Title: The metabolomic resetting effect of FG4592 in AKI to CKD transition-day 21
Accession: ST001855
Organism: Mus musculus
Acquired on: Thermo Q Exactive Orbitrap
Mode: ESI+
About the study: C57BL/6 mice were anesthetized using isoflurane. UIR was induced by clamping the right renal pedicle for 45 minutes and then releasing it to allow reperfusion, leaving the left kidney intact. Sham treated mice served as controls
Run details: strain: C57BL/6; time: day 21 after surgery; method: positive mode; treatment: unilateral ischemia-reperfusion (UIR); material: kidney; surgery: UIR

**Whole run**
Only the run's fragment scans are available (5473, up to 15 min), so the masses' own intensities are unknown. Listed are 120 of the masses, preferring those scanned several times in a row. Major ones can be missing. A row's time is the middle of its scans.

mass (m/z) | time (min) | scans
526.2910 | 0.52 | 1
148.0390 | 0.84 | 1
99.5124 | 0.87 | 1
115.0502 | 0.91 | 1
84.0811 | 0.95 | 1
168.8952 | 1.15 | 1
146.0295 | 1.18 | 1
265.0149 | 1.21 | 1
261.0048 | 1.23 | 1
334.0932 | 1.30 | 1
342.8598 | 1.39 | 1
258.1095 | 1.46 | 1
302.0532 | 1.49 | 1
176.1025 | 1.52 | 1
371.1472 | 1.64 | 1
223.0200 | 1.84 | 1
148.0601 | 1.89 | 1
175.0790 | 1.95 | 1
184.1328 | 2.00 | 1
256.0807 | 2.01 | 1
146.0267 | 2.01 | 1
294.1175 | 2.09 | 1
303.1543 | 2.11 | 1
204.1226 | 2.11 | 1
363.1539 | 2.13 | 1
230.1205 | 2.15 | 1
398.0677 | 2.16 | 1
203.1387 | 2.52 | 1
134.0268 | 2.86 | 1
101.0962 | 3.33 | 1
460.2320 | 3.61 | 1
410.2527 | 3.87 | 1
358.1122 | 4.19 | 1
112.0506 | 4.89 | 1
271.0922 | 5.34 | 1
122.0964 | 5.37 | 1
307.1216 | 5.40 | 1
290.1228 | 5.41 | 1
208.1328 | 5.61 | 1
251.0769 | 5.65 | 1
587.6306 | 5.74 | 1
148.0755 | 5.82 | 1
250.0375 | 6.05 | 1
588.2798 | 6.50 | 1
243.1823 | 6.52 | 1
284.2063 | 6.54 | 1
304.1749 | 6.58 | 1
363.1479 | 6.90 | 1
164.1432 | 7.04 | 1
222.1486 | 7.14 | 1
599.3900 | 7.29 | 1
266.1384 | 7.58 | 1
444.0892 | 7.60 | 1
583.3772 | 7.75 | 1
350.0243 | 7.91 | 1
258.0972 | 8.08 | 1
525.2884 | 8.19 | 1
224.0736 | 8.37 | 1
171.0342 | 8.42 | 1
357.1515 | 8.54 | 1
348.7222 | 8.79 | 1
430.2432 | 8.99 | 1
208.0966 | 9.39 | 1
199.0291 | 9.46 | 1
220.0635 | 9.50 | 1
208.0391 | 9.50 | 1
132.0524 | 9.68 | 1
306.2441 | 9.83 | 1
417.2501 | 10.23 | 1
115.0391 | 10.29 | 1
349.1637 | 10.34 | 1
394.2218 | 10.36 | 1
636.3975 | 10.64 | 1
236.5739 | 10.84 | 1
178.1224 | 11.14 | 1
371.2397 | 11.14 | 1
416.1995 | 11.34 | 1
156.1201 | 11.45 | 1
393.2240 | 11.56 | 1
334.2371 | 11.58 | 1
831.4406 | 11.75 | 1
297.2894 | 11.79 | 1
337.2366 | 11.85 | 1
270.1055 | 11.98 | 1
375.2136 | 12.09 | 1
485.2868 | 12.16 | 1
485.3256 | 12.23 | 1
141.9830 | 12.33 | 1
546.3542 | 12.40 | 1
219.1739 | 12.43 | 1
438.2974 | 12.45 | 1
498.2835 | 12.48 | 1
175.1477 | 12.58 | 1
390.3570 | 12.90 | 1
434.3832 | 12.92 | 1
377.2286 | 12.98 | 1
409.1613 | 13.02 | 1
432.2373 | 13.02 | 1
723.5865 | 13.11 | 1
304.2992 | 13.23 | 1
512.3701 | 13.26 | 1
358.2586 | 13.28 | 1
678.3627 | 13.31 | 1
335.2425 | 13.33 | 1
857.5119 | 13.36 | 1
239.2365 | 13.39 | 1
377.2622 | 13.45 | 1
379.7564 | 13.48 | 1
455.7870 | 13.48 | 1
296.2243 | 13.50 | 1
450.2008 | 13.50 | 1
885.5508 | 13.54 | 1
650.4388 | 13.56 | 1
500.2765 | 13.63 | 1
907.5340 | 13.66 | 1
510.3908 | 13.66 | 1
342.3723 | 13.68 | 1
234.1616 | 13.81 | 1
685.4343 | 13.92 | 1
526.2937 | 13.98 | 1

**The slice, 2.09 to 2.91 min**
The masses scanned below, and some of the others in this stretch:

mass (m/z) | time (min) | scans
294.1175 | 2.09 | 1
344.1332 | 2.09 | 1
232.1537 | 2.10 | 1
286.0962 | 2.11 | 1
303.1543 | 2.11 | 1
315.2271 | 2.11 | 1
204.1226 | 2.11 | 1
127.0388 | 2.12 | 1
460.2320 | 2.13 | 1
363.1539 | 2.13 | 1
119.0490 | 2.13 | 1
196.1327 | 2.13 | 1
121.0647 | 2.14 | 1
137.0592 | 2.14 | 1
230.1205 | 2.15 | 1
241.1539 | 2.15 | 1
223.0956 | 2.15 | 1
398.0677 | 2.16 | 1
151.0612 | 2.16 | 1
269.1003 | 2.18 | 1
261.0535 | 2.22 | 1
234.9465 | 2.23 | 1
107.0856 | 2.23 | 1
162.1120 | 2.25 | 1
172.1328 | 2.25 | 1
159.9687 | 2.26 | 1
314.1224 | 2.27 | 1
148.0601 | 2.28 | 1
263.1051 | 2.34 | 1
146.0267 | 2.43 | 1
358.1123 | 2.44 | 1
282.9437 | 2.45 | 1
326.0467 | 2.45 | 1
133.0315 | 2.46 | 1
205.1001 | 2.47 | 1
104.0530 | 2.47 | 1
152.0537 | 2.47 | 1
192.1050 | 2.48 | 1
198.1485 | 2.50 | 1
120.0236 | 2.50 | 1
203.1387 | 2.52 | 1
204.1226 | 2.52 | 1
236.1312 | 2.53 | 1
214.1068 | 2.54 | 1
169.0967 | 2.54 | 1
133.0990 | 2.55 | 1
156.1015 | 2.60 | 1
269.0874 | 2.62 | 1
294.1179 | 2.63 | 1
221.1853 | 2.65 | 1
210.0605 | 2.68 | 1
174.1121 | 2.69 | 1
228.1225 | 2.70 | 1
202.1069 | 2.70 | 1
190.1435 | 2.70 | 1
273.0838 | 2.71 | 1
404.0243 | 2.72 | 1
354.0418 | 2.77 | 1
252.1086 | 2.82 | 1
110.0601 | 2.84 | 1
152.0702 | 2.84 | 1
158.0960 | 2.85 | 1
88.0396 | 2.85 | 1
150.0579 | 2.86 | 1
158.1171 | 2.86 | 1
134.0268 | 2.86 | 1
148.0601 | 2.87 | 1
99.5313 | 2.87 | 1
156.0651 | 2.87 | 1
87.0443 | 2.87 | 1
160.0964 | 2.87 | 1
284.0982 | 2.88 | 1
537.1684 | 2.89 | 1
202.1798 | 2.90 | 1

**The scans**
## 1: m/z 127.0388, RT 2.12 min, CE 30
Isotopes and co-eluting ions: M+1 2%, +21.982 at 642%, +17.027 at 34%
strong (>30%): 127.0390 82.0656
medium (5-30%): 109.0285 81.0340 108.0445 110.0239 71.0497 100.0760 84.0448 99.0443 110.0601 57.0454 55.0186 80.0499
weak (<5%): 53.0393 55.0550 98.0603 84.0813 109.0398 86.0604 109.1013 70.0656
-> Composition C6H7O3+; not identified further.

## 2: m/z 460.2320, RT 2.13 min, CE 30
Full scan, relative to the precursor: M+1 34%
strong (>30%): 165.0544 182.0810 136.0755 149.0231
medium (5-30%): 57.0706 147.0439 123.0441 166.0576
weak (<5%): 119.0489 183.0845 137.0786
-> Tentative formulas, best first: C25H34NO7+, score 0.90. Under C25H34NO7+: assigned ions: 182.0810 C9H12NO3+, 165.0544 C9H9O3+, 149.0231 C8H5O3+, 147.0439 C9H7O2+, 136.0755 C8H10NO+, 123.0441 C7H7O2+, 57.0706 C4H9+. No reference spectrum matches.

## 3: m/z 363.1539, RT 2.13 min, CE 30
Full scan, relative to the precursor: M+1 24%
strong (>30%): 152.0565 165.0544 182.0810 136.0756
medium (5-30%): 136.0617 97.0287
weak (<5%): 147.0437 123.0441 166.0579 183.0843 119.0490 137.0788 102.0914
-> [2M+H]+ of C9H11NO3, probably Tyrosine, NC(Cc1ccc(O)cc1)C(=O)O. Another ion of the same compound would help confirm this. Confidence 0.76.
Fragment ions:
m/z 97.0287 C5H5O2+
m/z 136.0756 C8H10NO+ tyrosine immonium
m/z 152.0565 C4H10NO5+
m/z 165.0544 C9H9O3+ from *C(Cc1ccc(O)cc1)C(=O)O
m/z 182.0810 C9H12NO3+

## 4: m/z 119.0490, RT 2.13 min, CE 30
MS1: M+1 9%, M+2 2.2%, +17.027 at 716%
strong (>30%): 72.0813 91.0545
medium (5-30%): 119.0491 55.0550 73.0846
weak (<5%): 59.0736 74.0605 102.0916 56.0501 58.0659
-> Ion formula probably C8H7O+.

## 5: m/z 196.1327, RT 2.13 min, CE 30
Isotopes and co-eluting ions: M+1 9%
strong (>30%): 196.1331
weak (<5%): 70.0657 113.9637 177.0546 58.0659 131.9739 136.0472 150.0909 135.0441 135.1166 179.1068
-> Composition C11H18NO2+; not identified further.

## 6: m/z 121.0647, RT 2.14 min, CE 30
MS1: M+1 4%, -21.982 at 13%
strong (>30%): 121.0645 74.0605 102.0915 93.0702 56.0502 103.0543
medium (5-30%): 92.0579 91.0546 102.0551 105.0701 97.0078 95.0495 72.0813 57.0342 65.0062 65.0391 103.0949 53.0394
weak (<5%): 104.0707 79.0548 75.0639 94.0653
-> Ion formula probably C8H9O+. This spectrum alone may not be enough to confirm it.

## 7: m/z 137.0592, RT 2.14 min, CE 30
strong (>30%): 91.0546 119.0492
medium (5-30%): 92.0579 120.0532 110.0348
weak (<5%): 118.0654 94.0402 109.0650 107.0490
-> Ion C8H9O2+, likely [M+H]+ of C8H8O2; structure open. Confidence 0.80. The spectrum may be mixed.
Chance of each structure for C8H8O2 [M+H]+:
3,4-Dihydroxystyrene, C=Cc1ccc(O)c(O)c1: 16%
2-hydroxy-3-methylcyclohepta-2,4,6-trien-1-one, Cc1ccccc(=O)c1O: 4%
2'-Hydroxyacetophenone, CC(=O)c1ccccc1O: 3%
Phenylacetic acid, O=C(O)Cc1ccccc1: 3%
something else: 74%
Fragment ions:
m/z 91.0546 C7H7+ (CH2O2 lost)
m/z 119.0492 C8H7O+ (H2O lost)

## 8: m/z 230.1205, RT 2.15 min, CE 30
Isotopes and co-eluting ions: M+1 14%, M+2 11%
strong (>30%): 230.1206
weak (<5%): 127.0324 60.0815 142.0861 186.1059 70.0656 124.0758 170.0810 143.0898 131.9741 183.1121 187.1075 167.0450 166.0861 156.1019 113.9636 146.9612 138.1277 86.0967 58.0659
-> Ion formula probably C11H18NO4+. The selected precursor is its M+2 isotope peak. Confidence 0.53.

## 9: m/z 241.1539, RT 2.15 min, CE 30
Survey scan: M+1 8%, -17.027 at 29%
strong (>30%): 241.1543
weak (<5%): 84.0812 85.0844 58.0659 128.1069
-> Ion formula probably C12H21N2O3+. Confidence 0.84.
Fragment ions:
m/z 58.0659 C3H8N+
m/z 84.0812 C5H10N+
m/z 128.1069 C7H14NO+
m/z 241.1543 C12H21N2O3+ (precursor)

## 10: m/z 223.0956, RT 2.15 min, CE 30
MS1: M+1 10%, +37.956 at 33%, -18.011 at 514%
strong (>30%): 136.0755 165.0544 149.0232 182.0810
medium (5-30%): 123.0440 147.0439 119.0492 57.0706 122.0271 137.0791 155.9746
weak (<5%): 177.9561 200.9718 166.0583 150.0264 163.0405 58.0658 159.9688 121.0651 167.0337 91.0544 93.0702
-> Ion C12H15O4+, likely [M+H]+ of C12H14O4; structure open. Confidence 0.99.
Fragment ions:
m/z 57.0706 C4H9+
m/z 119.0492 C8H7O+
m/z 123.0440 C7H7O2+
m/z 147.0439 C9H7O2+ (C3H8O2 lost)
m/z 149.0232 C8H5O3+ (C4H10O lost)
m/z 165.0544 C9H9O3+ (C3H6O lost)

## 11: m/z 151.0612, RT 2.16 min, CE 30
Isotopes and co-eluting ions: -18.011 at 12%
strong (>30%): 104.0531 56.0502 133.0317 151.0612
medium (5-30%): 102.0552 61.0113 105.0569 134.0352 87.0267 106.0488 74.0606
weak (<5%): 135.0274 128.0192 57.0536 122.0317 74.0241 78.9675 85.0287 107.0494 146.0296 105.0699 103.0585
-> Ion formula probably C6H7N4O+. Much of the strong signal is not assigned to this ion.

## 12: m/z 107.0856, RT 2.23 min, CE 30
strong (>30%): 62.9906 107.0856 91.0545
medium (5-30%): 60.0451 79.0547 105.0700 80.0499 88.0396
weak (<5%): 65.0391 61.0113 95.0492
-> Composition C8H11+; not identified further. The spectrum may be mixed.

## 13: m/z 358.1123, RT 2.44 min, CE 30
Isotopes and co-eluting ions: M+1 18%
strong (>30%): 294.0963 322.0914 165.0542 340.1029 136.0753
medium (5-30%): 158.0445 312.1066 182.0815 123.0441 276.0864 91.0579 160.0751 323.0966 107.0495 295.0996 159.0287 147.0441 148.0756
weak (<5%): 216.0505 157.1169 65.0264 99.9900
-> Ion C15H20NO9+, likely [M+H]+ of C15H19NO9; structure open. Confidence 0.99.
Chance of each structure for C15H19NO9 [M+H]+:
O=C(O)C(Cc1ccc(O)cc1)NC(=O)C1OC(O)C(O)C(O)C1O (in silico): 16%
something else: 84%
Fragment ions:
m/z 107.0495 C7H7O+
m/z 123.0441 C7H7O2+
m/z 136.0753 C8H10NO+
m/z 147.0441 C9H7O2+
m/z 148.0756 C9H10NO+
m/z 158.0445 C6H8NO4+
m/z 159.0287 C6H7O5+
m/z 160.0751 C10H10NO+
m/z 165.0542 C9H9O3+
m/z 182.0815 C9H12NO3+
m/z 216.0505 C8H10NO6+
m/z 276.0864 C14H14NO5+
m/z 340.1029 C15H18NO8+ (H2O lost)

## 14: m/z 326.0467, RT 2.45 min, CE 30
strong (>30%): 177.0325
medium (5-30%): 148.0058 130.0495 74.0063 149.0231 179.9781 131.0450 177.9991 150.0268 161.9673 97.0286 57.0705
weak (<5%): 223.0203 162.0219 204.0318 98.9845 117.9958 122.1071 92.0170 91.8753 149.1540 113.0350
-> Tentative formulas, best first: C9H16N3O6S2+, score 0.50. Top candidate: [M+H]+ of C9H15N3O6S2. Under C9H16N3O6S2+: fragment formulas: 223.0203 C6H11N2O3S2+, 179.9781 C4H6NO3S2+, 177.9991 C5H8NO2S2+, 177.0325 C5H9N2O3S+, 161.9673 C4H4NO2S2+, 149.0231 C8H5O3+, 148.0058 C4H6NO3S+, 131.0450 C4H7N2O3+, 130.0495 C5H8NO3+, 97.0286 C5H5O2+, 74.0063 C2H4NS+, 57.0705 C4H9+. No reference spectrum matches.

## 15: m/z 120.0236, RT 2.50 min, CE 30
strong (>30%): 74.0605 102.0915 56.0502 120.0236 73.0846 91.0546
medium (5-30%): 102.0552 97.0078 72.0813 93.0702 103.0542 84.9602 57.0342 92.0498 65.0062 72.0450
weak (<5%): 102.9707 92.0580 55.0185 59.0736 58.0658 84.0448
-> Low-mass fragments fit 72.0450 C3H6NO+, 57.0342 C3H5O+. No confident formula. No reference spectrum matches. The spectrum may be mixed.

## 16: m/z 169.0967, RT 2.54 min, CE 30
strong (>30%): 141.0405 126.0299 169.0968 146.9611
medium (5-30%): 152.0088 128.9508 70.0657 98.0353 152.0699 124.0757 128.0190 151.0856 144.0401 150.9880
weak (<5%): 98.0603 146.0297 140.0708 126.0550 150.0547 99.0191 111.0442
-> Ion formula probably C8H13N2O2+. The spectrum may be mixed.

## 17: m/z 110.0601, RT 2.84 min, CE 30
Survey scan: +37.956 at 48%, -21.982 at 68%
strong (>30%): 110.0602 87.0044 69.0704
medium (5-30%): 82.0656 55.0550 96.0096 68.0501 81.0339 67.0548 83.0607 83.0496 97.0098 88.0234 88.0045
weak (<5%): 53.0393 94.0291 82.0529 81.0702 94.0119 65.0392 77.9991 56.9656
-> Ion formula probably C6H8NO+. Possibly formed in the source.

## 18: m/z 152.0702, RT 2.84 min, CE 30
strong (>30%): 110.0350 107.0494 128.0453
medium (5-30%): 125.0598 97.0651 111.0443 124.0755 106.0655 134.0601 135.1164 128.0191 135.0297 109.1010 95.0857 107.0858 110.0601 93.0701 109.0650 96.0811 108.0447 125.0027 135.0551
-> Composition C8H10NO2+; not identified further. The spectrum may be mixed.

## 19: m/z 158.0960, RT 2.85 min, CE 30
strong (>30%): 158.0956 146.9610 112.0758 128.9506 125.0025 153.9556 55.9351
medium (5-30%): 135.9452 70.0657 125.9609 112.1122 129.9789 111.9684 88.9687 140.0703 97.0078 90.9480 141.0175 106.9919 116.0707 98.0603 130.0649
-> Low-mass fragments fit 130.0649 C9H8N+, 70.0657 C4H8N+. Often a marker: 70.0657 (proline immonium); isomers are possible. No confident formula. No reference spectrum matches. The spectrum may be mixed.

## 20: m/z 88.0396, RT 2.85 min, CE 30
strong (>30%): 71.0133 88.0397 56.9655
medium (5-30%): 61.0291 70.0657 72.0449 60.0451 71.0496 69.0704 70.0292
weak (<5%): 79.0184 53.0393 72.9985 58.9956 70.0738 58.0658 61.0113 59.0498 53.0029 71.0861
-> Precursor loses NH3 to 71.0133. Low-mass fragments fit 72.0449 C3H6NO+, 71.0133 C3H3O2+, 70.0292 C3H4NO+, 61.0291 C2H5O2+. No confident formula. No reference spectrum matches. The spectrum may be mixed.

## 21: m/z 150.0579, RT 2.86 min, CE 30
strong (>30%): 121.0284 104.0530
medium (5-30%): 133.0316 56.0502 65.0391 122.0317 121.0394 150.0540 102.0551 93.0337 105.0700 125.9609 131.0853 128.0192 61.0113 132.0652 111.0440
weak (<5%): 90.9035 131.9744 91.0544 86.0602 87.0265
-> Precursor loses CH2O2 to 104.0530. Low-mass fragments fit 102.0551 C4H8NO2+, 56.0502 C3H6N+. No confident formula. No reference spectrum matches. The spectrum may be mixed.

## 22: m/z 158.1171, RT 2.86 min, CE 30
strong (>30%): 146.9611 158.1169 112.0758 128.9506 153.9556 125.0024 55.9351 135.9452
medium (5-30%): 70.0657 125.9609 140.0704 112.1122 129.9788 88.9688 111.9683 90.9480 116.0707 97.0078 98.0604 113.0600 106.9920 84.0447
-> Ion C8H16NO2+, likely [M+H]+ of C8H15NO2; structure open. Much of the strong signal is not assigned to this ion. The spectrum may be mixed.

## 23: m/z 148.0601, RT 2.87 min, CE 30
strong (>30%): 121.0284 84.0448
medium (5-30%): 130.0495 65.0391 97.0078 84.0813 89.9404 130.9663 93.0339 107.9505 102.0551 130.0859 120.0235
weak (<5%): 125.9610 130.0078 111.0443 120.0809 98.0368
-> Composition C5H10NO4+; not identified further. The spectrum may be mixed.

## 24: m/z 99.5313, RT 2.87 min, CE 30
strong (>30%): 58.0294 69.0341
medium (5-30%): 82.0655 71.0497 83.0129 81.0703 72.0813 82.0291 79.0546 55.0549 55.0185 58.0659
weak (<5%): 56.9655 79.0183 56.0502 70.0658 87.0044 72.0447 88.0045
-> No confident formula. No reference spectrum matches. The spectrum may be mixed.

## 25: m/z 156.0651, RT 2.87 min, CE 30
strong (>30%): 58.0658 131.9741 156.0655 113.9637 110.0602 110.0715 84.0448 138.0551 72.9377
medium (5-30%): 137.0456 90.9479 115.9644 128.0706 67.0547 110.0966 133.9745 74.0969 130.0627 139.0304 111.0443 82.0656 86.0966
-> Ion formula probably C7H10NO3+. Another ion of the same compound would help confirm this. The spectrum may be mixed.

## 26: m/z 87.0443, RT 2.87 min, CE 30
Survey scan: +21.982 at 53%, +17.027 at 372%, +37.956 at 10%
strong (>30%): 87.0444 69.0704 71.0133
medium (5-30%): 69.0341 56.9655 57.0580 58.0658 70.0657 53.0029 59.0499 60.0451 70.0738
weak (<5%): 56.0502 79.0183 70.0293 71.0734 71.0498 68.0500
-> Precursor loses H2O to 69.0341, CO to 59.0499. Low-mass fragments fit 71.0133 C3H3O2+, 69.0341 C4H5O+, 59.0499 C3H7O+. No confident formula. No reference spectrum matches.

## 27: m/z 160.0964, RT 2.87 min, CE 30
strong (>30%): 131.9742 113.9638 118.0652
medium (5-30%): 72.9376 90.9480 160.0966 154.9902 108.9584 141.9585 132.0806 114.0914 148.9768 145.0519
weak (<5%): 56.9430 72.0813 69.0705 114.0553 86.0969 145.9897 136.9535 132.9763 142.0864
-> Ion formula probably C7H14NO3+. Much of the strong signal is not assigned to this ion. The spectrum may be mixed.

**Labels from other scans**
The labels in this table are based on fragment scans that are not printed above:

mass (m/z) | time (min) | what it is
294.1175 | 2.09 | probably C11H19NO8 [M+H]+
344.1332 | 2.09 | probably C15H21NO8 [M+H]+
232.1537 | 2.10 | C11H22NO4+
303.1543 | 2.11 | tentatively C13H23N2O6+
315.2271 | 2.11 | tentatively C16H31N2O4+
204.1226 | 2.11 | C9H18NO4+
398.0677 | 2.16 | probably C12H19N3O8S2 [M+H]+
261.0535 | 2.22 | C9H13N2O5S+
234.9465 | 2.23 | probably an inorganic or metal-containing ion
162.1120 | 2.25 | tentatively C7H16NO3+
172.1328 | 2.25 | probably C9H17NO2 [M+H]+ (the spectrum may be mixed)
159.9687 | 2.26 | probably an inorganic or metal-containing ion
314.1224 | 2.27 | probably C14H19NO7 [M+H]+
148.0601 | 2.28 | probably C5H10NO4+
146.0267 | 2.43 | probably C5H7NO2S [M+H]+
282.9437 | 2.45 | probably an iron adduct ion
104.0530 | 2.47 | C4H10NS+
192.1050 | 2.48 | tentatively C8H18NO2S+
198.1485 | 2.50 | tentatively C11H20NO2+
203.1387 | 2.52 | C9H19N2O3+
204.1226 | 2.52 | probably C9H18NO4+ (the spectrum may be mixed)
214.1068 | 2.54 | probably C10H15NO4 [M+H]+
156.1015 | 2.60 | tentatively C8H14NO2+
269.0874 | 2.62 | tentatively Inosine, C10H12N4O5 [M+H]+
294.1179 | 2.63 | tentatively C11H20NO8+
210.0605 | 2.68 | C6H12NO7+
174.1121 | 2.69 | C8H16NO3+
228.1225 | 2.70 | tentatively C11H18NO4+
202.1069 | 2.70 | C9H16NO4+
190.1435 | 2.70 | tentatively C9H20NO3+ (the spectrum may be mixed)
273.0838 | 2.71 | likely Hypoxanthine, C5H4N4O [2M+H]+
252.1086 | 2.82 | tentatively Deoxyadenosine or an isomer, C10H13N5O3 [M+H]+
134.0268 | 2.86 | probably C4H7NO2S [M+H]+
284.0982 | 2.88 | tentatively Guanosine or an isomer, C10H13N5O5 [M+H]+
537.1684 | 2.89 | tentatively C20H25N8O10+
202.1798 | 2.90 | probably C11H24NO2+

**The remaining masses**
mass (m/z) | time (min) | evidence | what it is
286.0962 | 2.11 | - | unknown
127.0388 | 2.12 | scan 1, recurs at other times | probably C6H7O3+ (perhaps background, or a peak's tail)
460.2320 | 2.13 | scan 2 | unknown
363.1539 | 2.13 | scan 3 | likely Tyrosine, C9H11NO3 [2M+H]+
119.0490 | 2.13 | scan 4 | tentatively C8H7O+
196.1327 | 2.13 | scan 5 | probably C11H18NO2+
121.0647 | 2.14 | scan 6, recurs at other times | tentatively C8H9O+ (perhaps background, or a peak's tail)
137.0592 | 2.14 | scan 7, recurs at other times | probably C8H8O2 [M+H]+ (the spectrum may be mixed) (perhaps background, or a peak's tail)
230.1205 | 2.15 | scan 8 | perhaps an isotope peak of C11H18NO4+
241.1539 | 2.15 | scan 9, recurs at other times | tentatively C12H21N2O3+ (perhaps background, or a peak's tail)
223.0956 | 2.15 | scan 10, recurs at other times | probably C12H14O4 [M+H]+ (perhaps background, or a peak's tail)
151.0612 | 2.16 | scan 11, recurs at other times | tentatively C6H7N4O+ (the spectrum may be mixed) (perhaps background, or a peak's tail)
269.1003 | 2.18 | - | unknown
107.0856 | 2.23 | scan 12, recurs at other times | probably C8H11+ (the spectrum may be mixed) (perhaps background, or a peak's tail)
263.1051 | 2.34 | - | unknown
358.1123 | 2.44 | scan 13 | probably C15H19NO9 [M+H]+
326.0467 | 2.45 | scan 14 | unknown
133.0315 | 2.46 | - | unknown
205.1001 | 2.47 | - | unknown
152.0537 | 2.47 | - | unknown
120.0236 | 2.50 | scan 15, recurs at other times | unknown (perhaps background, or a peak's tail)
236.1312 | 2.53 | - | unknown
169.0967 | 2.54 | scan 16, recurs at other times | tentatively C8H13N2O2+ (the spectrum may be mixed) (perhaps background, or a peak's tail)
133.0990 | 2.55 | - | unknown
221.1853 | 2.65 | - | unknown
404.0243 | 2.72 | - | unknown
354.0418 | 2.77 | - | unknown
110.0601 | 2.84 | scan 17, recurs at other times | tentatively C6H8NO+ (perhaps background, or a peak's tail)
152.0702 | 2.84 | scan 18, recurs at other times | probably C8H10NO2+ (the spectrum may be mixed) (perhaps background, or a peak's tail)
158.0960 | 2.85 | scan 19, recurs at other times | unknown (perhaps background, or a peak's tail)
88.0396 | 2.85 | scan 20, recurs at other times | unknown (perhaps background, or a peak's tail)
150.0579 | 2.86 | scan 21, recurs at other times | unknown (perhaps background, or a peak's tail)
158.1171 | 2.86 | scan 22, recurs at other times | probably C8H15NO2 [M+H]+ (the spectrum may be mixed) (perhaps background, or a peak's tail)
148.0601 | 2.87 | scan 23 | probably C5H10NO4+ (the spectrum may be mixed)
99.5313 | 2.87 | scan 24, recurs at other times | unknown (perhaps background, or a peak's tail)
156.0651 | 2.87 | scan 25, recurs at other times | tentatively C7H10NO3+ (the spectrum may be mixed) (perhaps background, or a peak's tail)
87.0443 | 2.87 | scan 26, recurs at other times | unknown (perhaps background, or a peak's tail)
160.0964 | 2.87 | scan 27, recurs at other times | tentatively C7H14NO3+ (the spectrum may be mixed) (perhaps background, or a peak's tail)